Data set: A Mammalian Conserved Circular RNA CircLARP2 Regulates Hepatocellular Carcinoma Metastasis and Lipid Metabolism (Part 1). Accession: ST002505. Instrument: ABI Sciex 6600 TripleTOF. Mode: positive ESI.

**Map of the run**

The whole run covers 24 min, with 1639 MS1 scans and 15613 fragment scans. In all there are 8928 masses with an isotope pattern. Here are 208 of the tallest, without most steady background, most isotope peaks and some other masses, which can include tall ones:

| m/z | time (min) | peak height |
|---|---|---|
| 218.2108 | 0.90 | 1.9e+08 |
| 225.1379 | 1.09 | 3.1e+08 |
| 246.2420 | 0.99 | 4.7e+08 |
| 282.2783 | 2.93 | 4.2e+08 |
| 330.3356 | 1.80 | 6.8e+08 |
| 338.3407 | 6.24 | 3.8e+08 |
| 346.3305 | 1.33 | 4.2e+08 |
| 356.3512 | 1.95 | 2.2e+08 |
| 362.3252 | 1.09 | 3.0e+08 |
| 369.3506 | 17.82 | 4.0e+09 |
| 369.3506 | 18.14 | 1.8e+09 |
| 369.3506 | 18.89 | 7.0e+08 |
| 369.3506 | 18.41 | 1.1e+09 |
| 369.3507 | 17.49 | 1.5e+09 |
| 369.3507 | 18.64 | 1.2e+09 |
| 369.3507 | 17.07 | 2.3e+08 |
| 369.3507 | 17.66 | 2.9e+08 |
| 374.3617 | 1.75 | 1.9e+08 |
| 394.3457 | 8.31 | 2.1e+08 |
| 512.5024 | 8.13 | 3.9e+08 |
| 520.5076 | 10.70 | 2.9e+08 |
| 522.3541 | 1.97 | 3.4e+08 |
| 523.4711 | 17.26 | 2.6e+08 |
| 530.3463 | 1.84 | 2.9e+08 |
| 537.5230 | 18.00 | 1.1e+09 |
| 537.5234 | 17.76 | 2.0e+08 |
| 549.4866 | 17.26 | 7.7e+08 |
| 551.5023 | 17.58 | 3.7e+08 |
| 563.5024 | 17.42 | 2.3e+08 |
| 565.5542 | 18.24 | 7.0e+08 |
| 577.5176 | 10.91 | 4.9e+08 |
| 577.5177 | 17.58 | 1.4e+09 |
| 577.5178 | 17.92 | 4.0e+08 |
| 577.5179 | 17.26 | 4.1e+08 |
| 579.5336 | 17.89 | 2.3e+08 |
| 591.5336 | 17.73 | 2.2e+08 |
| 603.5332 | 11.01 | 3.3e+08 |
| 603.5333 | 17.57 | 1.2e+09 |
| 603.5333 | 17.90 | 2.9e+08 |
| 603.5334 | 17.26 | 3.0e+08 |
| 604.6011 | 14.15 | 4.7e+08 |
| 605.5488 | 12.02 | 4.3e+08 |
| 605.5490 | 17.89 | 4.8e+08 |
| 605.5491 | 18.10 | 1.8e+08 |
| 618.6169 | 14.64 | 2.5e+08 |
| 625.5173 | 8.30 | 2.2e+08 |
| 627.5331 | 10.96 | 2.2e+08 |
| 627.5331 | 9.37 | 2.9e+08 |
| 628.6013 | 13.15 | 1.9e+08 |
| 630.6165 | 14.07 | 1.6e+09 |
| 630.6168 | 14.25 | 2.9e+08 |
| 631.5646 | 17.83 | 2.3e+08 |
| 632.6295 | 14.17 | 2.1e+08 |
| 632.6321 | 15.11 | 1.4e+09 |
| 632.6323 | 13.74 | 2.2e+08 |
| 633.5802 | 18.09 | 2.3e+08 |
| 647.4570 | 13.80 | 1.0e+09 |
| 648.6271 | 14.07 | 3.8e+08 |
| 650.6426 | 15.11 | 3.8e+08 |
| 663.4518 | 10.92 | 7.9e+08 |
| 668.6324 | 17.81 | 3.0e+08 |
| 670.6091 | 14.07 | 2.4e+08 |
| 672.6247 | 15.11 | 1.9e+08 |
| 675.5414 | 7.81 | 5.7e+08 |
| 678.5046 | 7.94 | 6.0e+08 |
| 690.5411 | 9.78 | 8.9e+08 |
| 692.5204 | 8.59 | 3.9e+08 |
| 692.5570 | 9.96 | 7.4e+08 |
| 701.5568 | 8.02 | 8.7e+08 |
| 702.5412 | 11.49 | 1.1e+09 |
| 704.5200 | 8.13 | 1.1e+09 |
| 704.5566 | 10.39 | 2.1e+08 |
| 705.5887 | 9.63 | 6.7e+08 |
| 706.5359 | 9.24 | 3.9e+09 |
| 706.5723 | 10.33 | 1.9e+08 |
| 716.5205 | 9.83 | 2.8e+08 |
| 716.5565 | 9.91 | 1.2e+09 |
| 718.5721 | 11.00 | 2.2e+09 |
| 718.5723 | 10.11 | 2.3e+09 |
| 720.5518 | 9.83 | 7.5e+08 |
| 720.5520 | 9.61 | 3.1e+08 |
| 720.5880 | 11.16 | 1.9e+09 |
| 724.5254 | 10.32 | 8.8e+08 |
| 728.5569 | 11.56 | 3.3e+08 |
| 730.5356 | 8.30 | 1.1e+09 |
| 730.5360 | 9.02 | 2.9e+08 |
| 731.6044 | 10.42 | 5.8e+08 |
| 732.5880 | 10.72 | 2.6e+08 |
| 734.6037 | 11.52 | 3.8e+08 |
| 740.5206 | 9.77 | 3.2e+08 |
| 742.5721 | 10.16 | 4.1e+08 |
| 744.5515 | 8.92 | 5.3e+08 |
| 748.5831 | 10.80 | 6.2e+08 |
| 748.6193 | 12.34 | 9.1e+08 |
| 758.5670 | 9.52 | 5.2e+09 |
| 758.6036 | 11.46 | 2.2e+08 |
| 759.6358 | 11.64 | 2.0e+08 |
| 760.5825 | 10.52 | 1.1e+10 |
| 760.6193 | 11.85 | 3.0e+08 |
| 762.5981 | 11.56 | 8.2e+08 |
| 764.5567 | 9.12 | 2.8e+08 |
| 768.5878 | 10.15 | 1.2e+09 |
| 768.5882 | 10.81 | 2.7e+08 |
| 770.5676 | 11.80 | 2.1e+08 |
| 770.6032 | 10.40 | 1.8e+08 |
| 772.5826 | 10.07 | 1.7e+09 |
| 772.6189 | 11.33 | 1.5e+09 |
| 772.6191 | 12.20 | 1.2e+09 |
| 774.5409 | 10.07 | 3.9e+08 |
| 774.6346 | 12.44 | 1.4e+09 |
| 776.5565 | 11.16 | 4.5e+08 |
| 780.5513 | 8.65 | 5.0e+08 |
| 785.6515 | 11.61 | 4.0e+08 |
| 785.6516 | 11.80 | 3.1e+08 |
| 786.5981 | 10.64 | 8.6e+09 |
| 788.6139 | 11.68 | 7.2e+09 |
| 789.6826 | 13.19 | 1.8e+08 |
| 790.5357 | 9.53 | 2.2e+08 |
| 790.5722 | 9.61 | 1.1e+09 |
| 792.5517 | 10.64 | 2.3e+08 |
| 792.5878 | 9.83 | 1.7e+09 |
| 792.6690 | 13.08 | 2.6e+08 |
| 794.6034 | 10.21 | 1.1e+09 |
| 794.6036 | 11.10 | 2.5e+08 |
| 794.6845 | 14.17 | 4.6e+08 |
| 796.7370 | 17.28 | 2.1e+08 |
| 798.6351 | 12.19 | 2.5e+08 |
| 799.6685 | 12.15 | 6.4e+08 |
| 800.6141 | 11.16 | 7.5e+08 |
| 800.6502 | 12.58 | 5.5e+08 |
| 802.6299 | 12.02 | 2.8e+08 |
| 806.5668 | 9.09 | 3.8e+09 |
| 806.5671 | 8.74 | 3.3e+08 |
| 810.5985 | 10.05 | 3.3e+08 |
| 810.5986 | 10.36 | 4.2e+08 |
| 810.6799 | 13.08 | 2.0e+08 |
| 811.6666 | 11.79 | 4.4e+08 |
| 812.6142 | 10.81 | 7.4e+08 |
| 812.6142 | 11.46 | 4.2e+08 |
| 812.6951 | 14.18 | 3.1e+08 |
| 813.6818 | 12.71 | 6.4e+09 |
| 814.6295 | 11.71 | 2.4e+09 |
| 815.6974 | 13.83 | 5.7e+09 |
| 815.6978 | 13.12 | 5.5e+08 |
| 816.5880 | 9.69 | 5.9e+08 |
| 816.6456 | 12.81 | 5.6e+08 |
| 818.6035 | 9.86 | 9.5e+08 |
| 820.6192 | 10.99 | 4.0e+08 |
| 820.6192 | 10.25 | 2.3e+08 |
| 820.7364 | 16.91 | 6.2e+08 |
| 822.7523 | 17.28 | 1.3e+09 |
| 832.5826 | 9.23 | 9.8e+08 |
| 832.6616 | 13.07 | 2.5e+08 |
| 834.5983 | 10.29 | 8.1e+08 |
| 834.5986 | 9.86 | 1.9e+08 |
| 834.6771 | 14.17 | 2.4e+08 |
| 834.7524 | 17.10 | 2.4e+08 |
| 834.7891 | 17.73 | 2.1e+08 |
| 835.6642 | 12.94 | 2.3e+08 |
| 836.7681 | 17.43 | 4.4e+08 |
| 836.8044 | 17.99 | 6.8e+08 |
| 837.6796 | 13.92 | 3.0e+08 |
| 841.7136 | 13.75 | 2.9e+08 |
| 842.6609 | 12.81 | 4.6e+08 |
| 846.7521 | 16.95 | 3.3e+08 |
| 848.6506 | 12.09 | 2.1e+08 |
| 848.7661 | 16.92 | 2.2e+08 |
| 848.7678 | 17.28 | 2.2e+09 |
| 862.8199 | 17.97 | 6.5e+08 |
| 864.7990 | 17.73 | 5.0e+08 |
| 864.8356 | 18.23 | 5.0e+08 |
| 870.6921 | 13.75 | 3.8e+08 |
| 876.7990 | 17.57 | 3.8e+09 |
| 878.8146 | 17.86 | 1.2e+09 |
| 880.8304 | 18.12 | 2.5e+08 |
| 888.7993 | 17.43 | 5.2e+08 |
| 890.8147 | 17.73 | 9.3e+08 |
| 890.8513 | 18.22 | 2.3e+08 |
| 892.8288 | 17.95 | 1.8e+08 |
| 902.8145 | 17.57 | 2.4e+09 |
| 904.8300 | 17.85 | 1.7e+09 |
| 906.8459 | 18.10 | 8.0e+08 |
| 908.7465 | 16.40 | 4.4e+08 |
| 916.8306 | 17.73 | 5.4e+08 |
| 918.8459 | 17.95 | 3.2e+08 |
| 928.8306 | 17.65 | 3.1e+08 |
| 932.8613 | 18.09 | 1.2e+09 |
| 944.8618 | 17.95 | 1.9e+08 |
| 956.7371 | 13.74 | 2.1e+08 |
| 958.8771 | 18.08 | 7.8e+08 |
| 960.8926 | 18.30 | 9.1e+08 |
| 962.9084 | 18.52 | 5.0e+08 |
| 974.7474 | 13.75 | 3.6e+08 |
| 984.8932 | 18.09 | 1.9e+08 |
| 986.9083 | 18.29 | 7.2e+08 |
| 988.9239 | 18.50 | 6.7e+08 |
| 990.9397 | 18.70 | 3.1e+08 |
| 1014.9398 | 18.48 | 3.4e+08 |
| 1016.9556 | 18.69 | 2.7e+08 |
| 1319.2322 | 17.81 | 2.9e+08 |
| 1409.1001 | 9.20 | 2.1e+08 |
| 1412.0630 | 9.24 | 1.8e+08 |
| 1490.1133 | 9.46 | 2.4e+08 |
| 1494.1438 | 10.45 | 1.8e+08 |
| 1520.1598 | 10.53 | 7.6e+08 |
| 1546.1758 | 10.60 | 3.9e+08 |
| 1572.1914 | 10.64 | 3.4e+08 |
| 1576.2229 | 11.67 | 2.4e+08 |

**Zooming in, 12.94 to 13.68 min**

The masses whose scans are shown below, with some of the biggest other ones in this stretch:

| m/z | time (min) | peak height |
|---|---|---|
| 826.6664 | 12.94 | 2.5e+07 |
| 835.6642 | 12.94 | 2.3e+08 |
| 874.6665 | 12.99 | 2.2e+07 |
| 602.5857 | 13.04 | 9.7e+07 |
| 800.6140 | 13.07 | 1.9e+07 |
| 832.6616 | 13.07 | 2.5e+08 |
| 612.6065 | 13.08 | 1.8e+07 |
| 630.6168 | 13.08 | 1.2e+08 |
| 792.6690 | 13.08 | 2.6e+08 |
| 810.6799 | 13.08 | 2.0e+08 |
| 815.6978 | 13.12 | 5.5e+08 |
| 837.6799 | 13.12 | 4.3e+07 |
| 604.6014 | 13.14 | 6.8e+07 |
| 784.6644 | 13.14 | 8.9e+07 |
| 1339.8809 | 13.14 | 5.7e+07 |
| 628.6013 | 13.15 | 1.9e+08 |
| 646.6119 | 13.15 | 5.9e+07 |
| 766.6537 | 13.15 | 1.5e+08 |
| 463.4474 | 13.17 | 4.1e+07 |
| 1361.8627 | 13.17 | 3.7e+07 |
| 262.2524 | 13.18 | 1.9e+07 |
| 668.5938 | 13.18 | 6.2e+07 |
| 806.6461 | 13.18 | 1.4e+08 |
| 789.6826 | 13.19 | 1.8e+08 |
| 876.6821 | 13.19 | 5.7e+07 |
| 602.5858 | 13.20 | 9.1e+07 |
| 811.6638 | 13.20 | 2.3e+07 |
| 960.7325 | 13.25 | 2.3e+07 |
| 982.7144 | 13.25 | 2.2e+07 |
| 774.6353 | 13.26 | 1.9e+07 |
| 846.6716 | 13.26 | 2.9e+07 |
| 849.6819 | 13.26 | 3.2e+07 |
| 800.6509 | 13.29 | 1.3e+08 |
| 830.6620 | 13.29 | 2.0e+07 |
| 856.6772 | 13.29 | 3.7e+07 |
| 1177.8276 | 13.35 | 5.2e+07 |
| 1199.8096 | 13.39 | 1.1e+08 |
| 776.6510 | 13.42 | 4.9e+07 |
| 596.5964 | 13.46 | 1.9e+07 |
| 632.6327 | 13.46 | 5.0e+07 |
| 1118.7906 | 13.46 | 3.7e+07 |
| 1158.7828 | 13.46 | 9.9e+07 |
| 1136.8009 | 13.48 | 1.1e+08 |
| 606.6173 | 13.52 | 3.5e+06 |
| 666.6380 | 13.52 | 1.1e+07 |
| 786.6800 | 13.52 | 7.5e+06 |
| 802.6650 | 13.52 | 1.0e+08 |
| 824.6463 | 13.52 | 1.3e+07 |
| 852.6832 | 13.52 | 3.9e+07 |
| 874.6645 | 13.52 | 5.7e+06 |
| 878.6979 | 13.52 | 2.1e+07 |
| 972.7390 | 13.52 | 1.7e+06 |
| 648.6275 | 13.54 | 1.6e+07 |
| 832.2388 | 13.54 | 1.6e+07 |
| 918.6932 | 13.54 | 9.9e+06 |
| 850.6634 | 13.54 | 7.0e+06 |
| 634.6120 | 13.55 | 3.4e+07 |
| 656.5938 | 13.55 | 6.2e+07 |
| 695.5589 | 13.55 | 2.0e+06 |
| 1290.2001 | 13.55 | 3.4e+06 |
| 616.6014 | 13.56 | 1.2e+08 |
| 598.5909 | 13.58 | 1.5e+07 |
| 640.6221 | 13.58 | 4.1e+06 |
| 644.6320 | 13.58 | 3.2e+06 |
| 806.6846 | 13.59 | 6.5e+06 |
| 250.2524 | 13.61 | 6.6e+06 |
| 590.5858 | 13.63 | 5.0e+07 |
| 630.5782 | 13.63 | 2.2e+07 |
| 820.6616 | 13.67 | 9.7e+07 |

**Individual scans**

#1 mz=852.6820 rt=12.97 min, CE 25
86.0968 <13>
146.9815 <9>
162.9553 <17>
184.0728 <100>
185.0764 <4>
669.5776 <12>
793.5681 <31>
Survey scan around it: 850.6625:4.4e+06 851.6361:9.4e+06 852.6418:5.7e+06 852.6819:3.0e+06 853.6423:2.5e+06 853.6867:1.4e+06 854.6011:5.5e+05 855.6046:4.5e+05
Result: Ion C50H95NO7P+, likely [M+H]+ of C50H94NO7P; structure open. Likely class: Glycerophospholipids. This scan alone may not settle the call. The spectrum may be mixed.
Annotated peaks:
- m/z 86.0968 C5H12N+
- m/z 184.0728 C5H15NO4P+

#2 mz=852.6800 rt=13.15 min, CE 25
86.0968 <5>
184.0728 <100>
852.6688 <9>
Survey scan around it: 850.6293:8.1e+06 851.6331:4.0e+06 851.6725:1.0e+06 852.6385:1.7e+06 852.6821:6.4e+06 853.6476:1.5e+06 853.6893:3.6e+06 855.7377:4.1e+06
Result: Ion C50H95NO7P+, likely [M+H]+ of C50H94NO7P; structure open. Likely class: Glycerophospholipids.
Annotated peaks:
- m/z 86.0968 C5H12N+
- m/z 184.0728 C5H15NO4P+

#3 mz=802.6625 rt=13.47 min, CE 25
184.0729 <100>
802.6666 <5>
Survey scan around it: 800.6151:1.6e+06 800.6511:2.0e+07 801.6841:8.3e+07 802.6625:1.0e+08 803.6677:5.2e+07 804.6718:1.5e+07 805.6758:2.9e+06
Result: Probably PC O-38:1, C46H92NO7P, as [M+H]+.
Annotated peaks:
- m/z 184.0729 C5H15NO4P+
- m/z 802.6666 C46H93NO7P+ (precursor)

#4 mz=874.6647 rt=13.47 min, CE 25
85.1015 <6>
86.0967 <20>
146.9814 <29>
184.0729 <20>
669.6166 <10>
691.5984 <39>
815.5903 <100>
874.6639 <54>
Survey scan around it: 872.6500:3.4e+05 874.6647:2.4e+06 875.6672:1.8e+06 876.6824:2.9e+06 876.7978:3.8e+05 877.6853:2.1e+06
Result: This mass peaks at the same time as that of scan 1, and the two masses fit one molecule, C50H94NO7P, as [M+H]+ there and [M+Na]+ here. So this ion is probably C50H94NNaO7P+.
Annotated peaks:
- m/z 85.1015 C6H13+
- m/z 86.0967 C5H12N+
- m/z 146.9814 C2H5NaO4P+
- m/z 874.6639 C50H94NNaO7P+ (precursor)

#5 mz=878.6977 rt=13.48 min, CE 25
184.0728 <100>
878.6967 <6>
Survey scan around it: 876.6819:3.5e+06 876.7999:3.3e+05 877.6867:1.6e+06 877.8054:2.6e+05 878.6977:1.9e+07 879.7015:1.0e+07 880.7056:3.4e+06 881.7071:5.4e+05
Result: Ion C52H97NO7P+, likely [M+H]+ of C52H96NO7P; structure open. Likely class: Glycerophospholipids.
Annotated peaks:
- m/z 184.0728 C5H15NO4P+
- m/z 878.6967 C52H97NO7P+ (precursor)

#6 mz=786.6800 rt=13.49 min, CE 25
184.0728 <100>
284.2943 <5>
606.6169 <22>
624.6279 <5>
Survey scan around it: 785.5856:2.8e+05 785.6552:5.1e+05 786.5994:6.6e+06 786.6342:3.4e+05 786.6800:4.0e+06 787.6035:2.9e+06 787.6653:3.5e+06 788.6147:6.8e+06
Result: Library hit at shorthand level: HexCer 40:0;O2 | C46H91NO8 | [M+H]+. (hexosylceramide).
Annotated peaks:
- m/z 284.2943 C18H38NO+
- m/z 606.6169 C40H80NO2+
- m/z 624.6279 C40H82NO3+

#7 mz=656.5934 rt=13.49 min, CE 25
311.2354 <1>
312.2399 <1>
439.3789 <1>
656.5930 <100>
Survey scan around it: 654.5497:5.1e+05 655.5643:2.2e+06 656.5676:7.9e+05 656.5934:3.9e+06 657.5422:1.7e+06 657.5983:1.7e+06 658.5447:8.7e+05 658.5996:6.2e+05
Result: Lipid Cer 41:2;O2 (C41H79NO3, [M+Na]+); chains and positions are not fixed. Another ion of the same compound would help confirm this.

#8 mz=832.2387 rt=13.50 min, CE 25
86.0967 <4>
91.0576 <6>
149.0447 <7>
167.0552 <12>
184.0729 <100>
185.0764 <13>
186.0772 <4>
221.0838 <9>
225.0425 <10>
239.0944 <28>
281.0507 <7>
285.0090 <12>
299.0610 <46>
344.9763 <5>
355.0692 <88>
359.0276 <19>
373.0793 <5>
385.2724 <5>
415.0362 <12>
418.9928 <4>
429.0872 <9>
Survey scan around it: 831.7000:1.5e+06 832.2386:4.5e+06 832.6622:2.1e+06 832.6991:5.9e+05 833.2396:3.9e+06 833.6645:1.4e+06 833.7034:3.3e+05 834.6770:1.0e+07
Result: Reads as siloxane background ion.

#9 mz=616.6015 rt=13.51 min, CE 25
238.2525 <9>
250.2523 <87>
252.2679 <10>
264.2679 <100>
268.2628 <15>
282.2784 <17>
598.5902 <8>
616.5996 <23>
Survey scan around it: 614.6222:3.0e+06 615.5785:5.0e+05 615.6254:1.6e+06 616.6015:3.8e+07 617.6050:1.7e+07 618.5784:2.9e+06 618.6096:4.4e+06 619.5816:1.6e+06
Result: The ion is C41H78NO2+. Likely class: Sphingolipids.
Annotated peaks:
- m/z 238.2525 C16H32N+
- m/z 250.2523 C17H32N+
- m/z 252.2679 C17H34N+
- m/z 264.2679 C18H34N+
- m/z 268.2628 C17H34NO+
- m/z 282.2784 C18H36NO+
- m/z 616.5996 C41H78NO2+ (precursor)

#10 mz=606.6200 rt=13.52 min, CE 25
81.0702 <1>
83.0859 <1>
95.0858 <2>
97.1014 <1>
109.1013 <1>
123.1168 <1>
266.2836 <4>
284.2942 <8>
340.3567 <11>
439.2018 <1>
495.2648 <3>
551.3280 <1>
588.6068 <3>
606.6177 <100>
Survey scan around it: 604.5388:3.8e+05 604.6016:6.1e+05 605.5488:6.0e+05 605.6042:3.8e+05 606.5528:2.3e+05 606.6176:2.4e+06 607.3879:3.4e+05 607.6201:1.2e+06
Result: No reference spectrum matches. No confident formula. Small ions: 123.1168 C9H15+, 109.1013 C8H13+, 97.1014 C7H13+, 95.0858 C7H11+, 83.0859 C6H11+, 81.0702 C6H9+.

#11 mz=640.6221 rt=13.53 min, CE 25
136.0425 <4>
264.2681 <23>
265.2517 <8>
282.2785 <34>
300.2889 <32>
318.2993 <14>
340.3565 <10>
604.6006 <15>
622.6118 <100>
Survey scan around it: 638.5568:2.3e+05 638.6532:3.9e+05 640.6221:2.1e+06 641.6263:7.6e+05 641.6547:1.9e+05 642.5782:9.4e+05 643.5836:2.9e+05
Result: Ion C40H82NO4+, likely [M+H]+ of C40H81NO4; structure open. Likely class: Sphingolipids.
Annotated peaks:
- m/z 264.2681 C18H34N+
- m/z 282.2785 C18H36NO+
- m/z 300.2889 C18H38NO2+
- m/z 340.3565 C22H46NO+
- m/z 622.6118 C40H80NO3+ (loss of H2O)

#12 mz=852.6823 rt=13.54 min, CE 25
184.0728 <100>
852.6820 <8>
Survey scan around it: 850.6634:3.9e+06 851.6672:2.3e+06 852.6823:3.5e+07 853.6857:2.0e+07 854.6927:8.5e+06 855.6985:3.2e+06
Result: Ion C50H95NO7P+, likely [M+H]+ of C50H94NO7P; structure open. Likely class: Glycerophospholipids.
Annotated peaks:
- m/z 184.0728 C5H15NO4P+
- m/z 852.6820 C50H95NO7P+ (precursor)

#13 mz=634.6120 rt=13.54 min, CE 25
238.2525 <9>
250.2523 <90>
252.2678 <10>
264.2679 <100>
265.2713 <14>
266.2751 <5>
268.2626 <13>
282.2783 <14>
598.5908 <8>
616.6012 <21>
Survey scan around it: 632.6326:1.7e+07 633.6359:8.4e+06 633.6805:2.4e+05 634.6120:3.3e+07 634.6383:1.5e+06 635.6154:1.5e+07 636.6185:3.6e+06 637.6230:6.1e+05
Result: Comes out with scan 7, and the two masses fit one molecule, C41H79NO3, as [M+Na]+ there and [M+H]+ here. Level 3: Cer 41:2;O2 | C41H79NO3 | [M+H]+.
Annotated peaks:
- m/z 238.2525 C16H32N+
- m/z 250.2523 C17H32N+
- m/z 252.2678 C17H34N+
- m/z 264.2679 C18H34N+
- m/z 282.2783 C18H36NO+
- m/z 598.5908 C41H76NO+ (loss of 2 H2O)
- m/z 616.6012 C41H78NO2+ (loss of H2O)

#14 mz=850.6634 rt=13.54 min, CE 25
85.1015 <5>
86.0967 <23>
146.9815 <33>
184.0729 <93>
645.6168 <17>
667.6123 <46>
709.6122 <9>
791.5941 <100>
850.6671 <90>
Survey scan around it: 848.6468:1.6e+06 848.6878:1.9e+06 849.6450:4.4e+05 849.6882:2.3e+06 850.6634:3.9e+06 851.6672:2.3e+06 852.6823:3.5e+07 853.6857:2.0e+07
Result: Ion formula probably C48H94NNaO7P+. Another ion of the same compound would help confirm this.
Annotated peaks:
- m/z 85.1015 C6H13+
- m/z 86.0967 C5H12N+
- m/z 146.9815 C2H5NaO4P+
- m/z 667.6123 C40H85NaO3P+
- m/z 791.5941 C45H85NaO7P+ (loss of C3H9N)
- m/z 850.6671 C48H94NNaO7P+ (precursor)

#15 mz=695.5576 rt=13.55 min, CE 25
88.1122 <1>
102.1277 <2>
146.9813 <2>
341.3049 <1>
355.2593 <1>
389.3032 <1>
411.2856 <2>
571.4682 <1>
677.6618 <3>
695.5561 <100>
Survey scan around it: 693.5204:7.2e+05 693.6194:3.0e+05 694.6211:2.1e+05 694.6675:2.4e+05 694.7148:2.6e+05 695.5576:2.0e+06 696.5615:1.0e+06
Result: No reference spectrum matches. No confident formula. Small ions: 102.1277 C6H16N+, 88.1122 C5H14N+.

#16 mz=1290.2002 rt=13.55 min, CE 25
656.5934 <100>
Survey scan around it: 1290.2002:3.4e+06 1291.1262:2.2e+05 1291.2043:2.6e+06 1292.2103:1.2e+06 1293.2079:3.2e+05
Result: Elutes with scan 7, and together they fit one molecule, C41H79NO3, as [M+Na]+ there and [2M+Na]+ here. The ion is then C82H158N2NaO6+.

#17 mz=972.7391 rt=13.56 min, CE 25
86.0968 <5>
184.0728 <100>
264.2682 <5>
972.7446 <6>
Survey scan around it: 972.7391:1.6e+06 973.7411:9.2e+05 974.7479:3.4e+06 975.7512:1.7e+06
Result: Ion C58H103NO8P+, likely [M+H]+ of C58H102NO8P; structure open. Likely class: Glycerophospholipids.
Annotated peaks:
- m/z 86.0968 C5H12N+
- m/z 184.0728 C5H15NO4P+
- m/z 264.2682 C18H34N+
- m/z 972.7446 C58H103NO8P+ (precursor)

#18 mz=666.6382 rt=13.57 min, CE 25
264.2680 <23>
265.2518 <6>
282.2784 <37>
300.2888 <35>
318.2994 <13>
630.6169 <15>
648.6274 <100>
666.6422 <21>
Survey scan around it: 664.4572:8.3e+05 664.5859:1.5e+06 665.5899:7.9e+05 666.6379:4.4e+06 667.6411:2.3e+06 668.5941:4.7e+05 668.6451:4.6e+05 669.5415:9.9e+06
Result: Ion C42H84NO4+, likely [M+H]+ of C42H83NO4; structure open. Likely class: Sphingolipids.
Annotated peaks:
- m/z 264.2680 C18H34N+
- m/z 265.2518 C18H33O+
- m/z 282.2784 C18H36NO+
- m/z 630.6169 C42H80NO2+ (loss of 2 H2O)
- m/z 648.6274 C42H82NO3+ (loss of H2O)
- m/z 666.6422 C42H84NO4+ (precursor)

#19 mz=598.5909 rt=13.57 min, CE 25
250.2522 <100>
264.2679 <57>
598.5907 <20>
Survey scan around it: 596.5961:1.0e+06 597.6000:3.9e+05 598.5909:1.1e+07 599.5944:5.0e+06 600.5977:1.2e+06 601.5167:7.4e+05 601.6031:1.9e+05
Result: Ion C41H76NO+, likely [M+H-2H2O]+ of C41H79NO3; structure open. Likely class: Sphingolipids.
Annotated peaks:
- m/z 250.2522 C17H32N+
- m/z 264.2679 C18H34N+
- m/z 598.5907 C41H76NO+ (precursor)

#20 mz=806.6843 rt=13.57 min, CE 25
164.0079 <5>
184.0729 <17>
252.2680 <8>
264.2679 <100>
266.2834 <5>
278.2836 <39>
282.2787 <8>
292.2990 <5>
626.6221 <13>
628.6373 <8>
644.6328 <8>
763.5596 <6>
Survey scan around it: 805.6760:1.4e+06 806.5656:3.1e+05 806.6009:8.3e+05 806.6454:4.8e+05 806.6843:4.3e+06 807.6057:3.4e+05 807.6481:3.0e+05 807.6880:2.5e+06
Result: Ion C49H92NO7+, likely [M+H-H2O]+ of C49H93NO8; structure open.
Annotated peaks:
- m/z 252.2680 C17H34N+
- m/z 264.2679 C18H34N+
- m/z 266.2834 C18H36N+
- m/z 278.2836 C19H36N+
- m/z 282.2787 C18H36NO+
- m/z 626.6221 C43H80NO+
- m/z 644.6328 C43H82NO2+

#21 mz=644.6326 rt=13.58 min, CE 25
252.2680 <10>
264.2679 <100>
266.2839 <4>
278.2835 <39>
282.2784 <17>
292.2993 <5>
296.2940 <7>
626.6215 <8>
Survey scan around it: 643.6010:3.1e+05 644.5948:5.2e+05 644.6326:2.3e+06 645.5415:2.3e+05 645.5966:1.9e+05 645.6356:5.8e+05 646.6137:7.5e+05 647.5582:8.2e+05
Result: Fragments are those of a ceramide. Mass fits Cer 43:2;O2, C43H83NO3, as [M+H-H2O]+.
Annotated peaks:
- m/z 252.2680 C17H34N+
- m/z 264.2679 C18H34N+
- m/z 266.2839 C18H36N+
- m/z 278.2835 C19H36N+
- m/z 282.2784 C18H36NO+
- m/z 292.2993 C20H38N+
- m/z 296.2940 C19H38NO+

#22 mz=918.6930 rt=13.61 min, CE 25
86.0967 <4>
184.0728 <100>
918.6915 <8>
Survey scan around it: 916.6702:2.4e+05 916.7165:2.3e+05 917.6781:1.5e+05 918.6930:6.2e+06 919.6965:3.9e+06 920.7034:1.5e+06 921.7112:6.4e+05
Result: Ion C54H97NO8P+, likely [M+H]+ of C54H96NO8P; structure open. Likely class: Glycerophospholipids.
Annotated peaks:
- m/z 86.0967 C5H12N+
- m/z 184.0728 C5H15NO4P+
- m/z 918.6915 C54H97NO8P+ (precursor)

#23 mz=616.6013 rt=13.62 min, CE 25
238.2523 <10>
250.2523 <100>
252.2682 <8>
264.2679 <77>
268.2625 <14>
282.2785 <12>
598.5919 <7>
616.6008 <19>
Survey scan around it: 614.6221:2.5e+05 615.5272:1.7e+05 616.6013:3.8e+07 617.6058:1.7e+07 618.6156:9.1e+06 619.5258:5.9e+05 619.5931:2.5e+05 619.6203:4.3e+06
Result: Appears at about the same time as scan 19, and together they fit one molecule, C41H79NO3, as [M+H-2H2O]+ there and [M+H-H2O]+ here. The ion is then C41H78NO2+.
Annotated peaks:
- m/z 238.2523 C16H32N+
- m/z 250.2523 C17H32N+
- m/z 252.2682 C17H34N+
- m/z 264.2679 C18H34N+
- m/z 282.2785 C18H36NO+
- m/z 598.5919 C41H76NO+ (loss of H2O)
- m/z 616.6008 C41H78NO2+ (precursor)

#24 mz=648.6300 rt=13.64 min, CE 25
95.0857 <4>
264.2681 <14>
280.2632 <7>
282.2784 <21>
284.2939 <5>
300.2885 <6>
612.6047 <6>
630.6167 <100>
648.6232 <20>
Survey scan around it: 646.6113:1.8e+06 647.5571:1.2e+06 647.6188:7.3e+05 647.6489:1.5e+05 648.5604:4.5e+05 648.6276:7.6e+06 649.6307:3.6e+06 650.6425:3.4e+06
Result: Comes out with scan 18, and the two masses fit one molecule, C42H83NO4, as [M+H]+ there and [M+H-H2O]+ here. From this scan alone: Lipid Cer 42:2;O2 (C42H81NO3, [M+H]+); chains and positions are not fixed.
Annotated peaks:
- m/z 95.0857 C7H11+
- m/z 264.2681 C18H34N+
- m/z 280.2632 C18H34NO+
- m/z 282.2784 C18H36NO+
- m/z 630.6167 C42H80NO2+ (loss of H2O)
- m/z 648.6232 C42H82NO3+ (precursor)

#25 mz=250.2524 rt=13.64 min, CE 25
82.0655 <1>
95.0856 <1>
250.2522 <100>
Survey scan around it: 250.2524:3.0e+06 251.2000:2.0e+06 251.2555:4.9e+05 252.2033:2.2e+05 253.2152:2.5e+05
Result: Elutes with scan 19, which has this ion among its fragments, so it may be a piece formed before the scan. From this scan alone: The ion is C17H32N+. Possibly formed in the source.
Annotated peaks:
- m/z 82.0655 C5H8N+
- m/z 95.0856 C7H11+
- m/z 250.2522 C17H32N+ (precursor)

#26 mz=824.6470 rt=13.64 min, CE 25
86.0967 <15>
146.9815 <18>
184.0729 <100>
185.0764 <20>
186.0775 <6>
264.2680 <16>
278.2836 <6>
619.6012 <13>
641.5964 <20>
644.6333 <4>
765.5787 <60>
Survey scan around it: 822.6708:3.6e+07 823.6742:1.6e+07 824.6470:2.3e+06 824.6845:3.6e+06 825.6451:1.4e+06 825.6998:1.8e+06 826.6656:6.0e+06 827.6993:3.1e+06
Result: Ion formula probably C46H92NNaO7P+. Another ion of the same compound would help confirm this. The spectrum may be mixed.
Annotated peaks:
- m/z 86.0967 C5H12N+
- m/z 146.9815 C2H5NaO4P+
- m/z 264.2680 C18H34N+
- m/z 278.2836 C19H36N+
- m/z 765.5787 C43H83NaO7P+ (loss of C3H9N)

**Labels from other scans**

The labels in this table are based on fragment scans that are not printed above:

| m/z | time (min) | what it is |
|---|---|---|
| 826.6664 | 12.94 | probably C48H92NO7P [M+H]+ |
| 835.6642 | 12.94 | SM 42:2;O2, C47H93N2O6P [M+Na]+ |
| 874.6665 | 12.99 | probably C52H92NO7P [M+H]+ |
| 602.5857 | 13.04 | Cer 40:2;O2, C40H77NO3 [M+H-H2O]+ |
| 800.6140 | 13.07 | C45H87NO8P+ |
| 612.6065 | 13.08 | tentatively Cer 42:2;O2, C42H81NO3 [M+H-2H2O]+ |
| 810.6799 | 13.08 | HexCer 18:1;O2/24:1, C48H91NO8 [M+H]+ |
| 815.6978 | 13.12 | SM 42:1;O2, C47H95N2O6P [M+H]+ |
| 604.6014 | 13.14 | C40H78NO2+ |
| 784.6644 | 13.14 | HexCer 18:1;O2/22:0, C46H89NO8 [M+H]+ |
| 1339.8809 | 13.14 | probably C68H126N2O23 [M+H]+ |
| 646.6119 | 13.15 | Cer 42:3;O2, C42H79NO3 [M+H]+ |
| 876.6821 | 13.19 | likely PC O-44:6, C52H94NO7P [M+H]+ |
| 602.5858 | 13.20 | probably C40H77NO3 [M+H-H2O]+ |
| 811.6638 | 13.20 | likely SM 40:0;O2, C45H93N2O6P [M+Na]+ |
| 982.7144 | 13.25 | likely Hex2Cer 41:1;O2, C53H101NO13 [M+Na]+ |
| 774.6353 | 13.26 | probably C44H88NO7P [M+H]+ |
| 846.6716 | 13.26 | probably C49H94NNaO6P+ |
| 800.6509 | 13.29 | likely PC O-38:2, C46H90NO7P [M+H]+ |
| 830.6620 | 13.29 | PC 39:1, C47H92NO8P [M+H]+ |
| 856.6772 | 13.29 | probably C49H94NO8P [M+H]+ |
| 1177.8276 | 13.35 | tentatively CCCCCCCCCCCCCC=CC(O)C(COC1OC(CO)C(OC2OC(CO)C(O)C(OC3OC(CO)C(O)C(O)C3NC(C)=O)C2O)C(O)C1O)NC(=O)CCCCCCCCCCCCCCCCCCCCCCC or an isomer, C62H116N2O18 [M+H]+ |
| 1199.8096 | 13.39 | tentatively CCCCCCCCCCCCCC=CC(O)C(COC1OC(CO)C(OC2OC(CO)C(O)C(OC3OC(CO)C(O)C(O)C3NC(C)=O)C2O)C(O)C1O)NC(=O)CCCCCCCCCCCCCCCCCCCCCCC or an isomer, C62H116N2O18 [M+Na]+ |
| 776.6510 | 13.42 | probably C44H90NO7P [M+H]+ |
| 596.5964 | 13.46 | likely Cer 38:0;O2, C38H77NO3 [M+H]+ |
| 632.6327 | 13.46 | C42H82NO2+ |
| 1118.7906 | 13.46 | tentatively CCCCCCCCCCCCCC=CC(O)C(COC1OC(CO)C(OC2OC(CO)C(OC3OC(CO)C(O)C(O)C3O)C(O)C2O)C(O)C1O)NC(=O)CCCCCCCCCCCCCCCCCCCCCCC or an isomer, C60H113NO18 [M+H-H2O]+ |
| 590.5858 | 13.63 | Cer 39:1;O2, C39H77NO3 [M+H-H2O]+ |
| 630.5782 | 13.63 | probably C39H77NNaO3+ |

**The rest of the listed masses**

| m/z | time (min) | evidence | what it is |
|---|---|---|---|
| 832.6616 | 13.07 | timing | probably [M+Na]+ of the molecule that gives 810.6799 (HexCer 18:1;O2/24:1) |
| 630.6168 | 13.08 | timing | probably [M+H-H2O]+ of the molecule that gives 612.6065 (tentatively Cer 42:2;O2) |
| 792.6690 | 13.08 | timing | probably [M+H-H2O]+ of the molecule that gives 810.6799 (HexCer 18:1;O2/24:1) |
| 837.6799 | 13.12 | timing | probably [M+Na]+ of the molecule that gives 815.6978 (SM 42:1;O2) |
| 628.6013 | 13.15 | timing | probably [M+H-H2O]+ of the molecule that gives 646.6119 (Cer 42:3;O2) |
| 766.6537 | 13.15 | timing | probably [M+H-H2O]+ of the molecule that gives 784.6644 (HexCer 18:1;O2/22:0) |
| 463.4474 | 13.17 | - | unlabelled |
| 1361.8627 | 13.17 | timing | probably [M+Na]+ of the molecule that gives 1339.8809 (C68H126N2O23) |
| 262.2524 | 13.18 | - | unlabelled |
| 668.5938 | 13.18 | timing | probably [M+Na]+ of the molecule that gives 646.6119 (Cer 42:3;O2) |
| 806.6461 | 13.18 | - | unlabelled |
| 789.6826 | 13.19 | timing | probably [M+H]+ of the molecule that gives 811.6638 (likely SM 40:0;O2) |
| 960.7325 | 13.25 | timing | probably [M+H]+ of the molecule that gives 982.7144 (likely Hex2Cer 41:1;O2) |
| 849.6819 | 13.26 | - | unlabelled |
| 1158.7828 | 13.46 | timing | probably [M+Na]+ of the molecule that gives 1118.7906 (C60H113NO18) |
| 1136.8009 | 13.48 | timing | probably [M+H]+ of the molecule that gives 1118.7906 (C60H113NO18) |
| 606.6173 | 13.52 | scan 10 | unlabelled |
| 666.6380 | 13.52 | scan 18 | probably C42H83NO4 [M+H]+ |
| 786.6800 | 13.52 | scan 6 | putatively HexCer 40:0;O2, C46H91NO8 [M+H]+ |
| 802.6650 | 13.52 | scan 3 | likely PC O-38:1, C46H92NO7P [M+H]+ |
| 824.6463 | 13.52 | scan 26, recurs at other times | tentatively C46H92NNaO7P+ (the spectrum may be mixed) (perhaps background, or a peak's tail) |
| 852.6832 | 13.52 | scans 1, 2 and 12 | probably C50H94NO7P [M+H]+ (the spectrum may be mixed) |
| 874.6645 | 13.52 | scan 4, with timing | probably [M+Na]+ of the molecule that gives 852.6832 (C50H94NO7P) |
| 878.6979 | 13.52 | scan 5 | probably C52H96NO7P [M+H]+ |
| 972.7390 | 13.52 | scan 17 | probably C58H102NO8P [M+H]+ |
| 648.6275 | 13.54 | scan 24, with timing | Cer 42:2;O2, C42H81NO3 [M+H]+, though it may just be [M+H-H2O]+ of the molecule that gives 666.6380 (C42H83NO4) |
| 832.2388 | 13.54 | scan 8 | probably a siloxane background ion |
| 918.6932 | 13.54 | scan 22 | probably C54H96NO8P [M+H]+ |
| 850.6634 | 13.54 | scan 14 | tentatively C48H94NNaO7P+ |
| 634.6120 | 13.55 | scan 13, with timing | probably [M+H]+ of the molecule that gives 656.5938 (likely Cer 41:2;O2) |
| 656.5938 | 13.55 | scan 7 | likely Cer 41:2;O2, C41H79NO3 [M+Na]+ |
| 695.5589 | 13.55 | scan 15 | unlabelled |
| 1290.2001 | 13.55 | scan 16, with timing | probably [2M+Na]+ of the molecule that gives 656.5938 (likely Cer 41:2;O2) |
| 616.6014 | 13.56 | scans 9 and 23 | C41H78NO2+ |
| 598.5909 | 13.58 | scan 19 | probably C41H79NO3 [M+H-2H2O]+ |
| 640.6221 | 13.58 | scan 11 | probably C40H81NO4 [M+H]+ |
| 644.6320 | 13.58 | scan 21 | Cer 43:2;O2, C43H83NO3 [M+H-H2O]+ |
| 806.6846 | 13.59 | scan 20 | probably C49H93NO8 [M+H-H2O]+ |
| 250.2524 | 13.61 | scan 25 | C17H32N+ |
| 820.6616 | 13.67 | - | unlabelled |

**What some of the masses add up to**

- At 13.08 min, 3 masses probably come from one molecule, HexCer 18:1;O2/24:1 (C48H91NO8): 810.6799 [M+H]+, 832.6616 [M+Na]+ and 792.6690 [M+H-H2O]+.
- At 13.08 min, 2 masses probably come from one molecule, tentatively Cer 42:2;O2 (C42H81NO3): 612.6065 [M+H-2H2O]+ and 630.6168 [M+H-H2O]+.
- At 13.12 min, 2 masses probably come from one molecule, SM 42:1;O2 (C47H95N2O6P): 815.6978 [M+H]+ and 837.6799 [M+Na]+.
- At 13.14 min, 2 masses probably come from one molecule, HexCer 18:1;O2/22:0 (C46H89NO8): 784.6644 [M+H]+ and 766.6537 [M+H-H2O]+.
- At 13.14 min, 2 masses probably come from one molecule, C68H126N2O23: 1339.8809 [M+H]+ and 1361.8627 [M+Na]+.
- At 13.15 min, 3 masses probably come from one molecule, Cer 42:3;O2 (C42H79NO3): 646.6119 [M+H]+, 668.5938 [M+Na]+ and 628.6013 [M+H-H2O]+.
- At 13.20 min, 2 masses probably come from one molecule, likely SM 40:0;O2 (C45H93N2O6P): 811.6638 [M+Na]+ and 789.6826 [M+H]+.
- At 13.25 min, 2 masses probably come from one molecule, likely Hex2Cer 41:1;O2 (C53H101NO13): 982.7144 [M+Na]+ and 960.7325 [M+H]+.
- At 13.46 min, 3 masses probably come from one molecule, tentatively CCCCCCCCCCCCCC=CC(O)C(COC1OC(CO)C(OC2OC(CO)C(OC3OC(CO)C(O)C(O)C3O)C(O)C2O)C(O)C1O)NC(=O)CCCCCCCCCCCCCCCCCCCCCCC or an isomer (C60H113NO18): 1118.7906 [M+H-H2O]+, 1136.8009 [M+H]+ and 1158.7828 [M+Na]+.
- At 13.52 min, 2 masses probably come from one molecule, C50H94NO7P: 852.6832 [M+H]+ and 874.6645 [M+Na]+.
- At 13.55 min, 3 masses probably come from one molecule, likely Cer 41:2;O2 (C41H79NO3): 656.5938 [M+Na]+, 634.6120 [M+H]+ and 1290.2001 [2M+Na]+.